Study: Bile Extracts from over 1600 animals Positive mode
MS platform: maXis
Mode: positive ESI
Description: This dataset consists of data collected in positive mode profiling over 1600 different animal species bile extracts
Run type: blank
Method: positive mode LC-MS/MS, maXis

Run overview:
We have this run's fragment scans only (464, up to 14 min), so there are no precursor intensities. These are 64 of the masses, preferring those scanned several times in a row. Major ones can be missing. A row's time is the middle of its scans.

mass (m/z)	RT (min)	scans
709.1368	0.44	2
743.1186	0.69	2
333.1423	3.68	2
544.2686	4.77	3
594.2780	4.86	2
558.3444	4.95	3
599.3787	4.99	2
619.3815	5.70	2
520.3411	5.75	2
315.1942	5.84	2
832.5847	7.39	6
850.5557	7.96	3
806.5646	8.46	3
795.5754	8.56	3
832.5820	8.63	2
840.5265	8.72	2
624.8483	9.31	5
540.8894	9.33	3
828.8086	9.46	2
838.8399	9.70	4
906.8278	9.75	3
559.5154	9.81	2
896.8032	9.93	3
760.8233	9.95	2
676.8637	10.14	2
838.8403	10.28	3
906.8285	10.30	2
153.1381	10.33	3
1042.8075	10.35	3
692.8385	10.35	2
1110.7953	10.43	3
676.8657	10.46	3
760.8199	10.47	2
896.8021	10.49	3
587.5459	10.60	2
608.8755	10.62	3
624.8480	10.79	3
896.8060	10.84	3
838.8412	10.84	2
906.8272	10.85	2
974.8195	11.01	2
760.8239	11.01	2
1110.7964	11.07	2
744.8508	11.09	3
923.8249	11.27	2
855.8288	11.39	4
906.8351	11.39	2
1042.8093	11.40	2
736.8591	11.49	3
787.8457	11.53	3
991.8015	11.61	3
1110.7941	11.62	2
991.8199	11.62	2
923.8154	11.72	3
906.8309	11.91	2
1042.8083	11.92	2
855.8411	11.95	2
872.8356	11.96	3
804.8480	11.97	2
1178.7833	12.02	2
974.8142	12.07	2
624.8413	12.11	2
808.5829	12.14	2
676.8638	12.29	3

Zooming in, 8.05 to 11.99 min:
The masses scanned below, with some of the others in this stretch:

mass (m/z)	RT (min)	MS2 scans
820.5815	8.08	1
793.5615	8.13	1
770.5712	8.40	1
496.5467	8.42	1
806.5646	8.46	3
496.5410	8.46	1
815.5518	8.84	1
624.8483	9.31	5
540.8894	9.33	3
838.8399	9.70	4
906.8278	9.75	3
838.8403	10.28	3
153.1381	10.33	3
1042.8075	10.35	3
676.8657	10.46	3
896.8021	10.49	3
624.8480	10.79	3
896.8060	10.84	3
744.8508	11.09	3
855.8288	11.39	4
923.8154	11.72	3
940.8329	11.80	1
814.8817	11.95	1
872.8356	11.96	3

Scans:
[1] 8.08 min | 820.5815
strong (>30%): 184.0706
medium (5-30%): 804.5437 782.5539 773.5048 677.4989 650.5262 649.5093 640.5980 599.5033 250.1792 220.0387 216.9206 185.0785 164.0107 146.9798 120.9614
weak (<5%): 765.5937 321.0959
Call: Best ion formula, uncertain: C47H83NO8P+.

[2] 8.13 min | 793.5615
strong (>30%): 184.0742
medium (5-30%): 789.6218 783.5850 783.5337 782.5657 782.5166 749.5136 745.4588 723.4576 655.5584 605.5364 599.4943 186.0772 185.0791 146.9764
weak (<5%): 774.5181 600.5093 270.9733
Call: Best ion formula, uncertain: C45H79NO8P+.

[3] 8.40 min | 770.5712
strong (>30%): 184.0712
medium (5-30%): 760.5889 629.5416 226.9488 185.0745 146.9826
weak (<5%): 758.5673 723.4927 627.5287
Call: Best ion formula, uncertain: C43H81NO8P+.
Peak assignments: m/z 184.0712 C5H15NO4P+ | m/z 146.9826 C4H4O4P+

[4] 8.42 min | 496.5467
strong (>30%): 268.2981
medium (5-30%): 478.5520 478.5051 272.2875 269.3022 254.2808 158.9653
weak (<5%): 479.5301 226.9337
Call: Formula candidates: C33H70NO+, score 0.11.

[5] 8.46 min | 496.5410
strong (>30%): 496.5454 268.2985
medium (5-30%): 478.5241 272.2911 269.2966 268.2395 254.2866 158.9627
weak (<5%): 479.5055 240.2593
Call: Formula candidates: C33H70NO+, score 0.20.

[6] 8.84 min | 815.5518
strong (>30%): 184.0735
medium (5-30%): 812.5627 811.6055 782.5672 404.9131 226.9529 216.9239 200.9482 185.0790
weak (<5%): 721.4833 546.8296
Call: Best ion formula, uncertain: C43H80N2O10P+. Confidence 0.52.
Peak assignments: m/z 184.0735 C5H15NO4P+

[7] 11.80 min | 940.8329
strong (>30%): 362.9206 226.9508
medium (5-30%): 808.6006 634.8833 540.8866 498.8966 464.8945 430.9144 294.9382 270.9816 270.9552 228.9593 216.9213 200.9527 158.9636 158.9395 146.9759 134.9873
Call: Best ion formula, uncertain: C60H110NO6+. Much of the strong signal is not assigned to this ion.

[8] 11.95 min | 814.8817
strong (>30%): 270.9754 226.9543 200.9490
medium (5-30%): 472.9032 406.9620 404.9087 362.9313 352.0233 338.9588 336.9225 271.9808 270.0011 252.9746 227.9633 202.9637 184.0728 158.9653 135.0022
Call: Likely salt cluster ion: C12H21N2O22PNa7K2+. Confidence 0.52.

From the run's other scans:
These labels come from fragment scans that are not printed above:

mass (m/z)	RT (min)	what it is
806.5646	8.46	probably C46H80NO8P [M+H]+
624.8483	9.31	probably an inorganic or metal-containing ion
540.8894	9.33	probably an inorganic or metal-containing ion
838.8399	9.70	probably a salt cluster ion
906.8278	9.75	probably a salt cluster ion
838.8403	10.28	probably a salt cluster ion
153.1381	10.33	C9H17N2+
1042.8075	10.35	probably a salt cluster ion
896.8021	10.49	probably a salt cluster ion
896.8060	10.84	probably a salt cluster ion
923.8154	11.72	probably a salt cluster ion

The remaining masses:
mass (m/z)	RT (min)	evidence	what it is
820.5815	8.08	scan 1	tentatively C47H83NO8P+
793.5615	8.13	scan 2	perhaps an isotope peak of C45H79NO8P+
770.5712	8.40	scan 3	tentatively C43H81NO8P+
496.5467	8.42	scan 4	not assigned
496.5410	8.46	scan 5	not assigned
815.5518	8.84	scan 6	tentatively C43H80N2O10P+
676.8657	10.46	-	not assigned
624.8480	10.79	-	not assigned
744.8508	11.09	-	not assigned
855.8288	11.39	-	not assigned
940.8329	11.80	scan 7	tentatively C60H110NO6+ (the spectrum may be mixed)
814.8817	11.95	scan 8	probably a salt cluster ion
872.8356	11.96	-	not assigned